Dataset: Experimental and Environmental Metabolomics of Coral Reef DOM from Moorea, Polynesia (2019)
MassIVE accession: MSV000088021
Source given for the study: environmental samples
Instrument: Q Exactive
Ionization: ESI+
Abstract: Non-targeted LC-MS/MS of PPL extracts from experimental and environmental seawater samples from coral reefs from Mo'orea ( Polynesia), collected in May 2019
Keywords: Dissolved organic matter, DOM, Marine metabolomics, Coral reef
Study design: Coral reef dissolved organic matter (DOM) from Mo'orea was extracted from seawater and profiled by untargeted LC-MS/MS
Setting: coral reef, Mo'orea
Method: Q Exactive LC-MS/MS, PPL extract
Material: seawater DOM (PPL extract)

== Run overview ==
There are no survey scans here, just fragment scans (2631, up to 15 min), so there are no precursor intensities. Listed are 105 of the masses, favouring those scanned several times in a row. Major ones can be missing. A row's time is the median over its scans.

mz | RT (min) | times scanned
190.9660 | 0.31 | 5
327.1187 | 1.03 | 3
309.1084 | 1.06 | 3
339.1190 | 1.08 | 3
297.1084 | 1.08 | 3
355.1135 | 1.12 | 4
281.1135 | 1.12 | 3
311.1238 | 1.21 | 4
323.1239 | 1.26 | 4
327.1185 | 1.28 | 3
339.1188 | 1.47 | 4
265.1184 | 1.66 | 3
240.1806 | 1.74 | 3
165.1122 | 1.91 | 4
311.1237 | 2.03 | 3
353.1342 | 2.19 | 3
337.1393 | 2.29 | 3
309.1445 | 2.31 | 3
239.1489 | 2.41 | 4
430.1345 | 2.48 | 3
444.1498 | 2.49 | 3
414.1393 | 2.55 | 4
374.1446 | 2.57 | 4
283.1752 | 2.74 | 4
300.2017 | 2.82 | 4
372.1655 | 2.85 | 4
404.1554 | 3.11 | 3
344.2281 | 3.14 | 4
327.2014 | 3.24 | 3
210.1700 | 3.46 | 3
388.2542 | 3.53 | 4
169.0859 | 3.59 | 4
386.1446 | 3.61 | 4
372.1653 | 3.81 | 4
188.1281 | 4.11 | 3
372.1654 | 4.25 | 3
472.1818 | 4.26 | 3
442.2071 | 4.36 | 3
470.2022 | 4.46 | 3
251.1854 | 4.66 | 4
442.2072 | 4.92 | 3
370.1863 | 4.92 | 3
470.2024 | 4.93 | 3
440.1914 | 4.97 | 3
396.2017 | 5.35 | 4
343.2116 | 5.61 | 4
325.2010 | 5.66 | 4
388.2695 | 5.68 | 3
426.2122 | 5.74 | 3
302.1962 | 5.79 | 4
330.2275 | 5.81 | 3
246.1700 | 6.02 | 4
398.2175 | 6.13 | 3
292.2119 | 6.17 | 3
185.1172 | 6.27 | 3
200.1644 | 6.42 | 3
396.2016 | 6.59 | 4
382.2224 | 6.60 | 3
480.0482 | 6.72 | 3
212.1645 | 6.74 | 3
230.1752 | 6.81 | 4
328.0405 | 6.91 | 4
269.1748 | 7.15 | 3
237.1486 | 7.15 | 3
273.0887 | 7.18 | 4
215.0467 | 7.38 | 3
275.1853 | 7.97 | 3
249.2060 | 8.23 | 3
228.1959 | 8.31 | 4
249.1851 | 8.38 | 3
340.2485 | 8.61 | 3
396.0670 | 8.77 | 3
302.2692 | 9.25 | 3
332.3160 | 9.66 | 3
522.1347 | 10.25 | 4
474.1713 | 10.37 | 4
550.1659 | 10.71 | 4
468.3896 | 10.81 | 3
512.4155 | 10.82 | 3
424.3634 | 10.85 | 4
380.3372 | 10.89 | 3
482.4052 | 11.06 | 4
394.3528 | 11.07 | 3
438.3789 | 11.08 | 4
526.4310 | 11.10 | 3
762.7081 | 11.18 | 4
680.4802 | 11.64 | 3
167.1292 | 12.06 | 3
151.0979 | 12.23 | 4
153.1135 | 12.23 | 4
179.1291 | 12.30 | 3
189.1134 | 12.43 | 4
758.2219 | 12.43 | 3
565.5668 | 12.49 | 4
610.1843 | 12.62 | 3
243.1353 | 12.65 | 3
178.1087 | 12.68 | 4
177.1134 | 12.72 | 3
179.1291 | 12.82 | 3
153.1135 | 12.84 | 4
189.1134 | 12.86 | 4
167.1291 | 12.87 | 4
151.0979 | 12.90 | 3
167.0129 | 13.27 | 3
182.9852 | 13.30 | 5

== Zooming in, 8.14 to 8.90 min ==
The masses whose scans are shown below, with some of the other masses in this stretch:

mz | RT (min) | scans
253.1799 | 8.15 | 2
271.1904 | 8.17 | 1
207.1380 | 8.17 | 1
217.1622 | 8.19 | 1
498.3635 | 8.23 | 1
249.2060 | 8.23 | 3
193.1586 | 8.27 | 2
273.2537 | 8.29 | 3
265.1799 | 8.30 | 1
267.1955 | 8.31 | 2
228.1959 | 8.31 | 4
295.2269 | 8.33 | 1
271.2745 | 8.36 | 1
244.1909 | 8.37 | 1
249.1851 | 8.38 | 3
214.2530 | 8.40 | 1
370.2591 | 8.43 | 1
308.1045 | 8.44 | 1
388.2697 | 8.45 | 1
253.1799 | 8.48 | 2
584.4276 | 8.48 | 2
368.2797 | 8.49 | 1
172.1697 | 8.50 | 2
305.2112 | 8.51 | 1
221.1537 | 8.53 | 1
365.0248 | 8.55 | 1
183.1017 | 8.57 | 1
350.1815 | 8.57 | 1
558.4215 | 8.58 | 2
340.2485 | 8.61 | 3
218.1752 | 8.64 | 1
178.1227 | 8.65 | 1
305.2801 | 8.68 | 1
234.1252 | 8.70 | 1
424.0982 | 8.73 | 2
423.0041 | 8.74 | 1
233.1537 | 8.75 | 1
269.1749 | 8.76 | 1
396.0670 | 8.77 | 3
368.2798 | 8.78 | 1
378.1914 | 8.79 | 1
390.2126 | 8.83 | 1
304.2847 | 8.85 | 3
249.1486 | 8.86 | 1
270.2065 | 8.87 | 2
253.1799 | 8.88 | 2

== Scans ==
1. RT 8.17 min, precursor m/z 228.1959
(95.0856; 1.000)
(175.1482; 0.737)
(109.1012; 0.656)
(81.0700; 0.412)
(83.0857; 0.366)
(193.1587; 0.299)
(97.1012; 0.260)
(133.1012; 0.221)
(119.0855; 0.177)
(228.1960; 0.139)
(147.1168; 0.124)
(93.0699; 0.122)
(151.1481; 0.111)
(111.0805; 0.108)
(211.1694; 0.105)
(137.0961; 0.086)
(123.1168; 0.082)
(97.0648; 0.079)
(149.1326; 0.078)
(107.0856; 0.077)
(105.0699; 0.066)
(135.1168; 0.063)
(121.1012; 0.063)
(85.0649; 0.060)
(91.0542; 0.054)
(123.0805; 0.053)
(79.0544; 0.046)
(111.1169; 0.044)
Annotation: The ion is C13H26NO2+.
Peak formulas, by exact mass: 79.0544: C6H7+; 81.0700: C6H9+; 83.0857: C6H11+; 85.0649: C5H9O+; 91.0542: C7H7+; 93.0699: C7H9+; 95.0856: C7H11+; 97.0648: C6H9O+; 97.1012: C7H13+; 105.0699: C8H9+; 107.0856: C8H11+; 109.1012: C8H13+; 111.0805: C7H11O+; 111.1169: C8H15+; 119.0855: C9H11+; 121.1012: C9H13+; 123.0805: C8H11O+; 123.1168: C9H15+; 133.1012: C10H13+; 135.1168: C10H15+; 147.1168: C11H15+; 149.1326: C11H17+; 151.1481: C11H19+ loss of C2H7NO2; 175.1482: C13H19+ loss of 2 H2O + NH3; 193.1587: C13H21O+ loss of H2O + NH3; 211.1694: C13H23O2+ loss of NH3; 228.1960: C13H26NO2+ precursor

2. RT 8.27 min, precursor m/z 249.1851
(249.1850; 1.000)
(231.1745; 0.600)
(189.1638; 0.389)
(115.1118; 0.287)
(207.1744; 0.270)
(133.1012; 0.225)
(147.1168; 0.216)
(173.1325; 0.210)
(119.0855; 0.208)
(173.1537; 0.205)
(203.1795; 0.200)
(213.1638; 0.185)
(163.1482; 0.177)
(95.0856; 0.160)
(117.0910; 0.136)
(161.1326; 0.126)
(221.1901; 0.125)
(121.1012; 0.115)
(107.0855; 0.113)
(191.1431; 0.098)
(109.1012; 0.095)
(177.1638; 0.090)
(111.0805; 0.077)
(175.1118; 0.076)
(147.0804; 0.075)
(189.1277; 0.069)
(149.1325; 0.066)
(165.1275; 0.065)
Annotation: The ion is C16H25O2+.
Peak formulas, by exact mass: 95.0856: C7H11+; 107.0855: C8H11+; 109.1012: C8H13+; 111.0805: C7H11O+; 115.1118: C7H15O+; 117.0910: C6H13O2+; 119.0855: C9H11+; 121.1012: C9H13+; 133.1012: C10H13+; 147.0804: C10H11O+; 147.1168: C11H15+; 149.1325: C11H17+; 161.1326: C12H17+ loss of C4H8O2; 163.1482: C12H19+ loss of C4H6O2; 165.1275: C11H17O+ loss of C5H8O; 173.1325: C13H17+ loss of C3H8O2; 173.1537: C10H21O2+ loss of C6H4; 175.1118: C12H15O+ loss of C4H10O; 177.1638: C13H21+ loss of C3H4O2; 189.1277: C13H17O+ loss of C3H8O; 189.1638: C14H21+ loss of C2H4O2; 191.1431: C13H19O+ loss of C3H6O; 203.1795: C15H23+ loss of CH2O2; 207.1744: C14H23O+ loss of C2H2O; 213.1638: C16H21+ loss of 2 H2O; 221.1901: C15H25O+ loss of CO; 231.1745: C16H23O+ loss of H2O; 249.1850: C16H25O2+ precursor

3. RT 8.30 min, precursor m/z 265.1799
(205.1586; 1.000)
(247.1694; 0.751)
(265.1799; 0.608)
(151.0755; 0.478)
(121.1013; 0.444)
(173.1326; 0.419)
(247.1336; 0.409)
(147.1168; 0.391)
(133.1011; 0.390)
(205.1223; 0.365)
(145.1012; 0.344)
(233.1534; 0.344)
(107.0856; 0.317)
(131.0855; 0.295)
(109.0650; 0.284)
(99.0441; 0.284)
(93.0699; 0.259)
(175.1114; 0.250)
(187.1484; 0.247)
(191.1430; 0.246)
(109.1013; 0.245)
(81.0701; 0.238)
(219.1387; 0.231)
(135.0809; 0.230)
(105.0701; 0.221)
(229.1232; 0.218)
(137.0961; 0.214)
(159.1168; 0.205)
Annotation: The ion is C16H25O3+.
Peak formulas, by exact mass: 81.0701: C6H9+; 93.0699: C7H9+; 99.0441: C5H7O2+; 105.0701: C8H9+; 107.0856: C8H11+; 109.0650: C7H9O+; 109.1013: C8H13+; 121.1013: C9H13+; 131.0855: C10H11+; 133.1011: C10H13+; 135.0809: C9H11O+; 137.0961: C9H13O+; 145.1012: C11H13+; 147.1168: C11H15+; 151.0755: C9H11O2+; 159.1168: C12H15+; 173.1326: C13H17+ loss of C3H8O3; 175.1114: C12H15O+ loss of C4H10O2; 187.1484: C14H19+ loss of C2H6O3; 191.1430: C13H19O+ loss of C3H6O2; 205.1223: C13H17O2+ loss of C3H8O; 205.1586: C14H21O+ loss of C2H4O2; 219.1387: C14H19O2+ loss of C2H6O; 233.1534: C15H21O2+ loss of CH4O; 247.1694: C16H23O2+ loss of H2O; 265.1799: C16H25O3+ precursor

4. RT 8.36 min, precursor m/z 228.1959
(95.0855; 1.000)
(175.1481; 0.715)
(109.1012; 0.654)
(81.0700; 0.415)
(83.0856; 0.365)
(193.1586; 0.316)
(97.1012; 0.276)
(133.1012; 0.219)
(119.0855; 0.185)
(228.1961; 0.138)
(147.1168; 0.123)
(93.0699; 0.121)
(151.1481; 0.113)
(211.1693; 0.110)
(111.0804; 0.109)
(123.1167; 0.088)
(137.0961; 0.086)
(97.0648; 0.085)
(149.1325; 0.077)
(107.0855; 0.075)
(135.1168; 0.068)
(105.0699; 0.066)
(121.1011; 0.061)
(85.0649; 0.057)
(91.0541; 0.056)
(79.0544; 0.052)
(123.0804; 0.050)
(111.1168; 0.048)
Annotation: The ion is C13H26NO2+.
Peak formulas, by exact mass: 79.0544: C6H7+; 81.0700: C6H9+; 83.0856: C6H11+; 85.0649: C5H9O+; 91.0541: C7H7+; 93.0699: C7H9+; 95.0855: C7H11+; 97.0648: C6H9O+; 97.1012: C7H13+; 105.0699: C8H9+; 107.0855: C8H11+; 109.1012: C8H13+; 111.0804: C7H11O+; 111.1168: C8H15+; 119.0855: C9H11+; 121.1011: C9H13+; 123.0804: C8H11O+; 123.1167: C9H15+; 133.1012: C10H13+; 135.1168: C10H15+; 147.1168: C11H15+; 149.1325: C11H17+; 151.1481: C11H19+ loss of C2H7NO2; 175.1481: C13H19+ loss of 2 H2O + NH3; 193.1586: C13H21O+ loss of H2O + NH3; 211.1693: C13H23O2+ loss of NH3; 228.1961: C13H26NO2+ precursor

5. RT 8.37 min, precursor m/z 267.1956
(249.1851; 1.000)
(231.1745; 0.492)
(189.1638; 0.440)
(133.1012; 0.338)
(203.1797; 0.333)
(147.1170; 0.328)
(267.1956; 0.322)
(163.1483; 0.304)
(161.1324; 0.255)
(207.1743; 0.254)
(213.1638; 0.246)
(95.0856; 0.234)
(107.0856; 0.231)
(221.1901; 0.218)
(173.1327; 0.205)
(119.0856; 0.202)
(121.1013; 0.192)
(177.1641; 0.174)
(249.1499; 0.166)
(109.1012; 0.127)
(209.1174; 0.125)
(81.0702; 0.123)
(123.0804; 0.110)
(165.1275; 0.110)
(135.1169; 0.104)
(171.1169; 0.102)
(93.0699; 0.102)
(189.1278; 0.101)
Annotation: Level 3: related to the [M+H-H2O]+ ion of 12,15-dihydroxy-7-methyl-8-oxabicyclo[11.3.0]hexadeca-2,10-dien-9-one, CC1CCCC=CC2CC(O)CC2C(O)C=CC(=O)O1, with +H4 (+4.0313 Da). That gives C16H27O3+. The link is tentative.
Peak formulas, by exact mass: 81.0702: C6H9+; 93.0699: C7H9+; 95.0856: C7H11+; 107.0856: C8H11+; 109.1012: C8H13+; 119.0856: C9H11+; 121.1013: C9H13+; 133.1012: C10H13+; 135.1169: C10H15+; 147.1170: C11H15+; 161.1324: C12H17+; 163.1483: C12H19+; 171.1169: C13H15+; 173.1327: C13H17+; 177.1641: C13H21+ loss of C3H6O3; 189.1638: C14H21+ loss of C2H6O3; 203.1797: C15H23+ loss of CH2O2 + H2O; 207.1743: C14H23O+ loss of C2H4O2; 213.1638: C16H21+ loss of 3 H2O; 221.1901: C15H25O+ loss of CH2O2; 231.1745: C16H23O+ loss of 2 H2O; 249.1851: C16H25O2+ loss of H2O; 267.1956: C16H27O3+ precursor

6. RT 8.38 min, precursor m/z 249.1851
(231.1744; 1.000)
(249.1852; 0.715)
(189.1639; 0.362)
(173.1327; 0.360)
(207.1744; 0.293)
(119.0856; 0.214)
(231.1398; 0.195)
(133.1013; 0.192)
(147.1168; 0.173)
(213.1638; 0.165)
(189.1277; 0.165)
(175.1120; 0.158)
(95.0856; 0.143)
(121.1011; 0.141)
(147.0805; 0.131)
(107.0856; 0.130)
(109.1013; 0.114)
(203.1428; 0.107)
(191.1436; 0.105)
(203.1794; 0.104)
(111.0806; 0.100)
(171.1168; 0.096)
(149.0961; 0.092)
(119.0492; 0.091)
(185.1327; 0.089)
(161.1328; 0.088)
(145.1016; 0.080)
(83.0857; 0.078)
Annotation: The ion is C16H25O2+.
Peak formulas, by exact mass: 83.0857: C6H11+; 95.0856: C7H11+; 107.0856: C8H11+; 109.1013: C8H13+; 111.0806: C7H11O+; 119.0492: C8H7O+; 119.0856: C9H11+; 121.1011: C9H13+; 133.1013: C10H13+; 145.1016: C11H13+; 147.0805: C10H11O+; 147.1168: C11H15+; 149.0961: C10H13O+; 161.1328: C12H17+ loss of C4H8O2; 171.1168: C13H15+; 173.1327: C13H17+ loss of C3H8O2; 175.1120: C12H15O+ loss of C4H10O; 185.1327: C14H17+; 189.1277: C13H17O+ loss of C3H8O; 189.1639: C14H21+ loss of C2H4O2; 191.1436: C13H19O+ loss of C3H6O; 203.1428: C14H19O+ loss of C2H6O; 203.1794: C15H23+ loss of CH2O2; 207.1744: C14H23O+ loss of C2H2O; 213.1638: C16H21+ loss of 2 H2O; 231.1744: C16H23O+ loss of H2O; 249.1852: C16H25O2+ precursor

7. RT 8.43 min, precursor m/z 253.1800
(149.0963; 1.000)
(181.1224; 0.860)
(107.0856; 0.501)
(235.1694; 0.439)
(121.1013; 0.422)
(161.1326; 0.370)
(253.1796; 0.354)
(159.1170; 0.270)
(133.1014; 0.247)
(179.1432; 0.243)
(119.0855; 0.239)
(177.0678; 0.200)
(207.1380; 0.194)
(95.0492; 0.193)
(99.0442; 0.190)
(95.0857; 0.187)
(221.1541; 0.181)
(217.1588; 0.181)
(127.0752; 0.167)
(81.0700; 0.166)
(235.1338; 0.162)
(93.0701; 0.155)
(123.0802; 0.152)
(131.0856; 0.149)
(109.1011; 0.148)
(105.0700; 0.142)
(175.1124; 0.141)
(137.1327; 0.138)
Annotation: Ion C15H25O3+, likely [M+H]+ of C15H24O3; structure open.
Peak formulas, by exact mass: 81.0700: C6H9+; 93.0701: C7H9+; 95.0492: C6H7O+; 95.0857: C7H11+; 99.0442: C5H7O2+; 105.0700: C8H9+; 107.0856: C8H11+; 109.1011: C8H13+; 119.0855: C9H11+; 121.1013: C9H13+; 123.0802: C8H11O+; 127.0752: C7H11O2+; 131.0856: C10H11+; 133.1014: C10H13+; 137.1327: C10H17+; 149.0963: C10H13O+; 159.1170: C12H15+; 161.1326: C12H17+ loss of C3H8O3; 175.1124: C12H15O+; 179.1432: C12H19O+ loss of C3H6O2; 181.1224: C11H17O2+ loss of C4H8O; 207.1380: C13H19O2+ loss of C2H6O; 217.1588: C15H21O+ loss of 2 H2O; 221.1541: C14H21O2+ loss of CH4O; 235.1694: C15H23O2+ loss of H2O; 253.1796: C15H25O3+ precursor

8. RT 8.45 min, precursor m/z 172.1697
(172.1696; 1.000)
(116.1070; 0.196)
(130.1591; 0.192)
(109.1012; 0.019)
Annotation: Ion C10H22NO+, likely [M+H]+ of C10H21NO; structure open. Likely class: Carboxylic acids and derivatives.
Peak formulas, by exact mass: 109.1012: C8H13+; 116.1070: C6H14NO+ loss of C4H8; 130.1591: C8H20N+ loss of C2H2O; 172.1696: C10H22NO+ precursor
Ranked candidates for C10H21NO [M+H]+: 0.17 N,N-Dibutylacetamide, CCCCN(CCCC)C(C)=O; 0.83 none of these

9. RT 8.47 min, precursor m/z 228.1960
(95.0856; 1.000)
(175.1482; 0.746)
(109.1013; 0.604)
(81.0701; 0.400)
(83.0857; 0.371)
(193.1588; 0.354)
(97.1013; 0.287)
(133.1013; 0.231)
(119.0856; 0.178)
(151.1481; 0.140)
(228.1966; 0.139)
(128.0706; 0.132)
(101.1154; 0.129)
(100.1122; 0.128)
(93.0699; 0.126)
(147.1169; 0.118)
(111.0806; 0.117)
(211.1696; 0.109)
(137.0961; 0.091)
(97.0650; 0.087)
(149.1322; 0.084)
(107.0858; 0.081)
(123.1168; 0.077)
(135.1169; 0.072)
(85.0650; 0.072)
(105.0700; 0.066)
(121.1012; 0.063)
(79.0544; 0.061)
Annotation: The ion is C13H26NO2+. Likely class: Fatty Acyls.
Peak formulas, by exact mass: 79.0544: C6H7+; 81.0701: C6H9+; 83.0857: C6H11+; 85.0650: C5H9O+; 93.0699: C7H9+; 95.0856: C7H11+; 97.0650: C6H9O+; 97.1013: C7H13+; 100.1122: C6H14N+; 105.0700: C8H9+; 107.0858: C8H11+; 109.1013: C8H13+; 111.0806: C7H11O+; 119.0856: C9H11+; 121.1012: C9H13+; 123.1168: C9H15+; 128.0706: C6H10NO2+; 133.1013: C10H13+; 135.1169: C10H15+; 147.1169: C11H15+; 149.1322: C11H17+; 151.1481: C11H19+ loss of C2H7NO2; 175.1482: C13H19+ loss of 2 H2O + NH3; 193.1588: C13H21O+ loss of H2O + NH3; 211.1696: C13H23O2+ loss of NH3; 228.1966: C13H26NO2+ precursor

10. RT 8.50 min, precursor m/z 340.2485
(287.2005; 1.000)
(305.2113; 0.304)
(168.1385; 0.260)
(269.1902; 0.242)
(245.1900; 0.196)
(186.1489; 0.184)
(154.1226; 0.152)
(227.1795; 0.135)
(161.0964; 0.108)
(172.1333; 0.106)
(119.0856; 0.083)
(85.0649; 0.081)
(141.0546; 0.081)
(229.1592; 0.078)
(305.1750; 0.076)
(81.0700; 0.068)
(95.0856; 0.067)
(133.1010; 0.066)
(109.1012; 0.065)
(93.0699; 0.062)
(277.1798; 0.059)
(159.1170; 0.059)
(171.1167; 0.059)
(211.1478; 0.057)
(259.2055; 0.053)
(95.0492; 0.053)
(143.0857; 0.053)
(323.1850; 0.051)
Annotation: The ion is C19H34NO4+.
Peak formulas, by exact mass: 81.0700: C6H9+; 85.0649: C5H9O+; 93.0699: C7H9+; 95.0492: C6H7O+; 95.0856: C7H11+; 109.1012: C8H13+; 119.0856: C9H11+; 133.1010: C10H13+; 141.0546: C7H9O3+; 143.0857: C11H11+; 154.1226: C9H16NO+; 159.1170: C12H15+; 161.0964: C11H13O+; 168.1385: C10H18NO+; 171.1167: C13H15+; 172.1333: C9H18NO2+; 186.1489: C10H20NO2+; 211.1478: C16H19+; 227.1795: C17H23+; 229.1592: C16H21O+; 245.1900: C17H25O+; 259.2055: C18H27O+; 269.1902: C19H25O+; 277.1798: C17H25O3+; 287.2005: C19H27O2+ loss of 2 H2O + NH3; 305.2113: C19H29O3+ loss of H2O + NH3

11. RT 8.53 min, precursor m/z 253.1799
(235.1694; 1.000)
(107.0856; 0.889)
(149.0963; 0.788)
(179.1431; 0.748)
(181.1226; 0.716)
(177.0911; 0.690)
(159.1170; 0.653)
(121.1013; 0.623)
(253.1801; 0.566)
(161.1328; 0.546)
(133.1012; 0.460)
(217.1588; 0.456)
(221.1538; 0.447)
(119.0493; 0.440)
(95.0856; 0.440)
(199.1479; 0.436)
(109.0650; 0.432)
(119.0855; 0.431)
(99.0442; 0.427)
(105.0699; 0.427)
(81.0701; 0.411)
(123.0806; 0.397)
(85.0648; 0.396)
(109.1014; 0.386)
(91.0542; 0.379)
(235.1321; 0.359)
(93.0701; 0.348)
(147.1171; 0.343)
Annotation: The ion is C15H25O3+.
Peak formulas, by exact mass: 81.0701: C6H9+; 85.0648: C5H9O+; 91.0542: C7H7+; 93.0701: C7H9+; 95.0856: C7H11+; 99.0442: C5H7O2+; 105.0699: C8H9+; 107.0856: C8H11+; 109.0650: C7H9O+; 109.1014: C8H13+; 119.0493: C8H7O+; 119.0855: C9H11+; 121.1013: C9H13+; 123.0806: C8H11O+; 133.1012: C10H13+; 147.1171: C11H15+; 149.0963: C10H13O+; 159.1170: C12H15+; 161.1328: C12H17+ loss of C3H8O3; 179.1431: C12H19O+ loss of C3H6O2; 181.1226: C11H17O2+ loss of C4H8O; 199.1479: C15H19+ loss of 3 H2O; 217.1588: C15H21O+ loss of 2 H2O; 221.1538: C14H21O2+ loss of CH4O; 235.1694: C15H23O2+ loss of H2O; 253.1801: C15H25O3+ precursor

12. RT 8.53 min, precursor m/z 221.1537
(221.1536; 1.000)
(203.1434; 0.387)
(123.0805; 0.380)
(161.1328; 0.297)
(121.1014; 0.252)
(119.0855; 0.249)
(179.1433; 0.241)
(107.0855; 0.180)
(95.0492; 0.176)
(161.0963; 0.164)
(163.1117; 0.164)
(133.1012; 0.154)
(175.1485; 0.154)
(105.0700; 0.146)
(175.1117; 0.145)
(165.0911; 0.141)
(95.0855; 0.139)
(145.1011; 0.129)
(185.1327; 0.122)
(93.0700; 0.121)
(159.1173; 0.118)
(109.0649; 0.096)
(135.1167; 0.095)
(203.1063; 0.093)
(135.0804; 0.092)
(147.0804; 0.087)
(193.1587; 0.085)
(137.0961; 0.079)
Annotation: The ion is C14H21O2+.
Peak formulas, by exact mass: 93.0700: C7H9+; 95.0492: C6H7O+; 95.0855: C7H11+; 105.0700: C8H9+; 107.0855: C8H11+; 109.0649: C7H9O+; 119.0855: C9H11+; 121.1014: C9H13+; 123.0805: C8H11O+ loss of C6H10O; 133.1012: C10H13+ loss of C4H8O2; 135.0804: C9H11O+ loss of C5H10O; 135.1167: C10H15+ loss of C4H6O2; 137.0961: C9H13O+ loss of C5H8O; 145.1011: C11H13+ loss of C3H8O2; 147.0804: C10H11O+ loss of C4H10O; 159.1173: C12H15+ loss of C2H6O2; 161.0963: C11H13O+ loss of C3H8O; 161.1328: C12H17+ loss of C2H4O2; 163.1117: C11H15O+ loss of C3H6O; 165.0911: C10H13O2+ loss of C4H8; 175.1117: C12H15O+ loss of C2H6O; 175.1485: C13H19+ loss of CH2O2; 179.1433: C12H19O+ loss of C2H2O; 185.1327: C14H17+ loss of 2 H2O; 193.1587: C13H21O+ loss of CO; 203.1434: C14H19O+ loss of H2O; 221.1536: C14H21O2+ precursor

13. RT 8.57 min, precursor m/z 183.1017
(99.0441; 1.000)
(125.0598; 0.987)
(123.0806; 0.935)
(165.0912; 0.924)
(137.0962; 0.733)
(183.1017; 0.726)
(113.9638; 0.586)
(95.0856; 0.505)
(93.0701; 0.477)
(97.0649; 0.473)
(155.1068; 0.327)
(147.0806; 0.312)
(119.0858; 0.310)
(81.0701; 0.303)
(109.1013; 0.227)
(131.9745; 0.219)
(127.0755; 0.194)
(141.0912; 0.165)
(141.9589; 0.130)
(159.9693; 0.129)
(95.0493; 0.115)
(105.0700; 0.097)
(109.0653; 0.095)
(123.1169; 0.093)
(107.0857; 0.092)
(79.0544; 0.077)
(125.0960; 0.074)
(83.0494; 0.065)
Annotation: The ion is C10H15O3+.
Peak formulas, by exact mass: 79.0544: C6H7+; 81.0701: C6H9+; 83.0494: C5H7O+; 93.0701: C7H9+ loss of C3H6O3; 95.0493: C6H7O+ loss of C4H8O2; 95.0856: C7H11+ loss of C3H4O3; 97.0649: C6H9O+ loss of C4H6O2; 99.0441: C5H7O2+ loss of C5H8O; 105.0700: C8H9+ loss of C2H6O3; 107.0857: C8H11+ loss of C2H4O3; 109.0653: C7H9O+ loss of C3H6O2; 109.1013: C8H13+ loss of C2H2O3; 119.0858: C9H11+ loss of CH2O2 + H2O; 123.0806: C8H11O+ loss of C2H4O2; 125.0598: C7H9O2+ loss of C3H6O; 125.0960: C8H13O+ loss of C2H2O2; 127.0755: C7H11O2+ loss of C3H4O; 137.0962: C9H13O+ loss of CH2O2; 141.0912: C8H13O2+ loss of C2H2O; 147.0806: C10H11O+ loss of 2 H2O; 155.1068: C9H15O2+ loss of CO; 165.0912: C10H13O2+ loss of H2O; 183.1017: C10H15O3+ precursor

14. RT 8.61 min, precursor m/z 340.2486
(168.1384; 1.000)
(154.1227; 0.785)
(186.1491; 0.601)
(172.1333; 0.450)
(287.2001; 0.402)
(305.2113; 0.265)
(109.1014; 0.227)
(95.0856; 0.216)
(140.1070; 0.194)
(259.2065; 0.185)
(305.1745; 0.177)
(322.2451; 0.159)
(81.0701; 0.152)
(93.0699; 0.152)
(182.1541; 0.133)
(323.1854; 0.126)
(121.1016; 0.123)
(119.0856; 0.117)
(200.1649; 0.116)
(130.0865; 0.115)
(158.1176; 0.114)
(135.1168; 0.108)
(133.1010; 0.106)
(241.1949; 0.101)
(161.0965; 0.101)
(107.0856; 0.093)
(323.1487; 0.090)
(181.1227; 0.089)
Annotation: The ion is C19H34NO4+.
Peak formulas, by exact mass: 81.0701: C6H9+; 93.0699: C7H9+; 95.0856: C7H11+; 107.0856: C8H11+; 109.1014: C8H13+; 119.0856: C9H11+; 121.1016: C9H13+; 133.1010: C10H13+; 135.1168: C10H15+; 154.1227: C9H16NO+; 158.1176: C8H16NO2+; 161.0965: C11H13O+; 168.1384: C10H18NO+; 172.1333: C9H18NO2+; 181.1227: C11H17O2+; 182.1541: C11H20NO+; 186.1491: C10H20NO2+; 200.1649: C11H22NO2+; 241.1949: C18H25+; 259.2065: C18H27O+; 287.2001: C19H27O2+ loss of 2 H2O + NH3; 305.2113: C19H29O3+ loss of H2O + NH3

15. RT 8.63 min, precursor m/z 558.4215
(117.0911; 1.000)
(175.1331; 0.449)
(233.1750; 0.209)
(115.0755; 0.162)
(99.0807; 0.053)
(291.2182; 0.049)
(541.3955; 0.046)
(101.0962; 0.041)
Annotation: Tentatively PPG (9), CC(O)COC(C)COC(C)COC(C)COC(C)COC(C)COC(C)COC(C)COC(C)CO (C27H56O10, [M+NH4]+).
Peak formulas, by exact mass: 99.0807: C6H11O+; 101.0962: C6H13O+; 115.0755: C6H11O2+; 117.0911: C6H13O2+; 175.1331: C9H19O3+; 233.1750: C12H25O4+; 541.3955: C27H57O10+ loss of NH3
Ranked candidates for C27H56O10 [M+NH4]+: 0.67 PPG (9), CC(O)COC(C)COC(C)COC(C)COC(C)COC(C)COC(C)COC(C)COC(C)CO; 0.33 none of these

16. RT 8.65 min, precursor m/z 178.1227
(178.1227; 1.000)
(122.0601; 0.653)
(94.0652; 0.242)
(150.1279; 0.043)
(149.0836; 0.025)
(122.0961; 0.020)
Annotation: Ion C11H16NO+, likely [M+H]+ of C11H15NO; structure open.
Peak formulas, by exact mass: 94.0652: C6H8N+ loss of C5H8O; 122.0601: C7H8NO+ loss of C4H8; 150.1279: C10H16N+ loss of CO; 178.1227: C11H16NO+ precursor

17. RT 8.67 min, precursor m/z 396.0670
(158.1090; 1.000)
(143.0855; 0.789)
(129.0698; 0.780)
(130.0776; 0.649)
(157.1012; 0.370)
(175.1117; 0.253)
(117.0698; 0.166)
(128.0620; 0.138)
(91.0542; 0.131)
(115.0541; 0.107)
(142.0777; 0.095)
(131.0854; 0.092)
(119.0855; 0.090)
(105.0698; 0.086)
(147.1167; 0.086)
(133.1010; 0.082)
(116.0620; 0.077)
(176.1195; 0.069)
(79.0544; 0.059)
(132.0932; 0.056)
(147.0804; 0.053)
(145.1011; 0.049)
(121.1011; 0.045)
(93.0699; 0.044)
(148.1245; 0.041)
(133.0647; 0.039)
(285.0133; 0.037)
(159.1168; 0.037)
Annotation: Ranked ion formulas (unconfirmed): C18H19ClNO5S+ 0.14; C11H20NNaO11P+ 0.09. Fragments with one fitting formula: 157.1012 C12H13+, 147.1167 C11H15+, 143.0855 C11H11+, 133.1010 C10H13+, 131.0854 C10H11+, 129.0698 C10H9+, 119.0855 C9H11+, 117.0698 C9H9+, 115.0541 C9H7+, 105.0698 C8H9+, 91.0542 C7H7+, 79.0544 C6H7+.

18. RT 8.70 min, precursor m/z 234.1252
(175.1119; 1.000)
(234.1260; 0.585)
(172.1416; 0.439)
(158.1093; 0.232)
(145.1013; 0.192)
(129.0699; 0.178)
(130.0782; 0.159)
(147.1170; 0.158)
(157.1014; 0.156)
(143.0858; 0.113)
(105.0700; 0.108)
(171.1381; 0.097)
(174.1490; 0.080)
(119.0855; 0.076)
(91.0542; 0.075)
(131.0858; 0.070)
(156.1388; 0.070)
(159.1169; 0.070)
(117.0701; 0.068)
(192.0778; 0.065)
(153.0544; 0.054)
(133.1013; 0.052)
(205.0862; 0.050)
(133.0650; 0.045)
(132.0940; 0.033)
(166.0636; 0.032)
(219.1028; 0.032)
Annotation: Fragments with one fitting formula: 174.1490 C9H20NO2+, 171.1381 C10H19O2+, 159.1169 C12H15+, 157.1014 C12H13+, 156.1388 C9H18NO+, 145.1013 C11H13+, 143.0858 C11H11+, 133.1013 C10H13+, 131.0858 C10H11+, 129.0699 C10H9+, 119.0855 C9H11+, 117.0701 C9H9+, 105.0700 C8H9+, 91.0542 C7H7+.

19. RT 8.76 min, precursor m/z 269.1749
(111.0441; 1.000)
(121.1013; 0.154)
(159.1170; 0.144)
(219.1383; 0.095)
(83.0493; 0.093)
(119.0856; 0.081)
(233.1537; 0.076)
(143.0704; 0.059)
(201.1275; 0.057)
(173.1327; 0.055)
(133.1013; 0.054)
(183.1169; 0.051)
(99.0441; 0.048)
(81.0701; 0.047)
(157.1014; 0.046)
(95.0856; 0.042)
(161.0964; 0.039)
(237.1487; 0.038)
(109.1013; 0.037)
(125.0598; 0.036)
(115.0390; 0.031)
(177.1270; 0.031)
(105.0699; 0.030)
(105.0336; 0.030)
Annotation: Ion C15H25O4+, likely [M+H]+ of C15H24O4; structure open.
Peak formulas, by exact mass: 81.0701: C6H9+; 83.0493: C5H7O+; 95.0856: C7H11+; 99.0441: C5H7O2+; 111.0441: C6H7O2+; 119.0856: C9H11+; 121.1013: C9H13+; 133.1013: C10H13+; 143.0704: C7H11O3+; 157.1014: C12H13+; 159.1170: C12H15+; 173.1327: C13H17+; 183.1169: C14H15+; 201.1275: C14H17O+; 219.1383: C14H19O2+; 233.1537: C15H21O2+ loss of 2 H2O

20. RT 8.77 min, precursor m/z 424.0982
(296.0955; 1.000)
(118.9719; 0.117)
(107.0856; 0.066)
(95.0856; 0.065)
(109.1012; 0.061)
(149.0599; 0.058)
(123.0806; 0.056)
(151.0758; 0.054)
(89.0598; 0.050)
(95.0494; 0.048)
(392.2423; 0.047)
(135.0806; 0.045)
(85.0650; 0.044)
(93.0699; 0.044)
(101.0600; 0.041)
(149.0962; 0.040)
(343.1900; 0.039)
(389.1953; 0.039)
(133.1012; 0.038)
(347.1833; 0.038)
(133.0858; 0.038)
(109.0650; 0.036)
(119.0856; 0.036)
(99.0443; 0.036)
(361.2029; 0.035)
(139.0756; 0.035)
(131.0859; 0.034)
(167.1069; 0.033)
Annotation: Ranked ion formulas (unconfirmed): C20H23ClNO5S+ 0.14. Fragments with one fitting formula: 151.0758 C9H11O2+, 123.0806 C8H11O+, 109.1012 C8H13+, 107.0856 C8H11+, 95.0856 C7H11+, 89.0598 C4H9O2+.

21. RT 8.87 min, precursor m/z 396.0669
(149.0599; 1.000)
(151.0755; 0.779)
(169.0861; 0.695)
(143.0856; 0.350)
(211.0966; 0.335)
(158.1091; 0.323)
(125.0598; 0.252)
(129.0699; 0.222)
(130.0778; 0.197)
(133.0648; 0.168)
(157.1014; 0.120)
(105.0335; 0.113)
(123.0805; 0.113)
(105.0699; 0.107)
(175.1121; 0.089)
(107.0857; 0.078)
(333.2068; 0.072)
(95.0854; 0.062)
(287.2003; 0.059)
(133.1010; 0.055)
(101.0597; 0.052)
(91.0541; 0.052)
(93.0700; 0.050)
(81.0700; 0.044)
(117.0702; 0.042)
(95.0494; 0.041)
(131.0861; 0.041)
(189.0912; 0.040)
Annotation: Ranked ion formulas (unconfirmed): C18H19ClNO5S+ 0.21; C11H20NNaO11P+ 0.14. Fragments with one fitting formula: 169.0861 C9H13O3+, 157.1014 C12H13+, 151.0755 C9H11O2+, 143.0856 C11H11+, 133.1010 C10H13+, 129.0699 C10H9+, 125.0598 C7H9O2+, 123.0805 C8H11O+, 107.0857 C8H11+, 105.0699 C8H9+, 101.0597 C5H9O2+, 95.0854 C7H11+, 93.0700 C7H9+, 91.0541 C7H7+.

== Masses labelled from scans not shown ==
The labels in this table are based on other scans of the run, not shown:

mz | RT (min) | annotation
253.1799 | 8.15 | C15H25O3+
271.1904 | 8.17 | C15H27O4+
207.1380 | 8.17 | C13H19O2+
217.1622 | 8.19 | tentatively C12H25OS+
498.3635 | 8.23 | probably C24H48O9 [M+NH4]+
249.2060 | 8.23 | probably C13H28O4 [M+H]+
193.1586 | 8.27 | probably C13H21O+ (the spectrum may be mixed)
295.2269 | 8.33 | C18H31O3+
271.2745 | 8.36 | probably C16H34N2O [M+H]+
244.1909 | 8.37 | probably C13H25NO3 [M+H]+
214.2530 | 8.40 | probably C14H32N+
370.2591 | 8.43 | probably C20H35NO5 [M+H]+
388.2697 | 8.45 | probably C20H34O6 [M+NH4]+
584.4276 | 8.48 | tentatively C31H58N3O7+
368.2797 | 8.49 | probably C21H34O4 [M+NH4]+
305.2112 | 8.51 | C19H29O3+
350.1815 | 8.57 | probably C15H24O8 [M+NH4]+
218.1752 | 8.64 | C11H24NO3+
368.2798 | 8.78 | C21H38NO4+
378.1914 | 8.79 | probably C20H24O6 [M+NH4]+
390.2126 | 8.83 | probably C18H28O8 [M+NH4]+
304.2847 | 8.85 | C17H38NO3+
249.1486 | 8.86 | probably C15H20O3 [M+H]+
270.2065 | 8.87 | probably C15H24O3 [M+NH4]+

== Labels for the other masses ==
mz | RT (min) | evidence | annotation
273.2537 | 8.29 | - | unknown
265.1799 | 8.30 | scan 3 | C16H25O3+
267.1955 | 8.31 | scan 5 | C16H27O3+
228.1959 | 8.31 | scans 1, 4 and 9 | C13H26NO2+
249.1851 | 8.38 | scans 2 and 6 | C16H25O2+
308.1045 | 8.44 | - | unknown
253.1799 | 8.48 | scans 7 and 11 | probably C15H24O3 [M+H]+
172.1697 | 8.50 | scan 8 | probably C10H21NO [M+H]+
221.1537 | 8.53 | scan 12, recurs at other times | C14H21O2+ (perhaps background, or a peak's tail)
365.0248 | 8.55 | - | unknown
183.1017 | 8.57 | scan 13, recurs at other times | C10H15O3+ (perhaps background, or a peak's tail)
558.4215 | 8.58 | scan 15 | tentatively PPG (9), C27H56O10 [M+NH4]+, usually a lab contaminant
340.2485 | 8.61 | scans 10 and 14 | C19H34NO4+
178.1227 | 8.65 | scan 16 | probably C11H15NO [M+H]+
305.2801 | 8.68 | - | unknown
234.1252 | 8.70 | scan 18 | unknown
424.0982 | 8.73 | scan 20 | unknown
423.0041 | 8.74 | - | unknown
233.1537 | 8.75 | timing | probably [M+H-2H2O]+ of the molecule that gives 269.1749 (C15H24O4)
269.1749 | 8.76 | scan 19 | probably C15H24O4 [M+H]+
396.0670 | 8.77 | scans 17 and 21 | unknown
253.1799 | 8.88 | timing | probably [M+H]+ of the molecule that gives 270.2065 (C15H24O3)

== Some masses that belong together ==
- At 8.76 min, 2 masses probably come from one molecule, C15H24O4: 269.1749 [M+H]+ and 233.1537 [M+H-2H2O]+.
- At 8.87 min, 2 masses probably come from one molecule, C15H24O3: 270.2065 [M+NH4]+ and 253.1799 [M+H]+.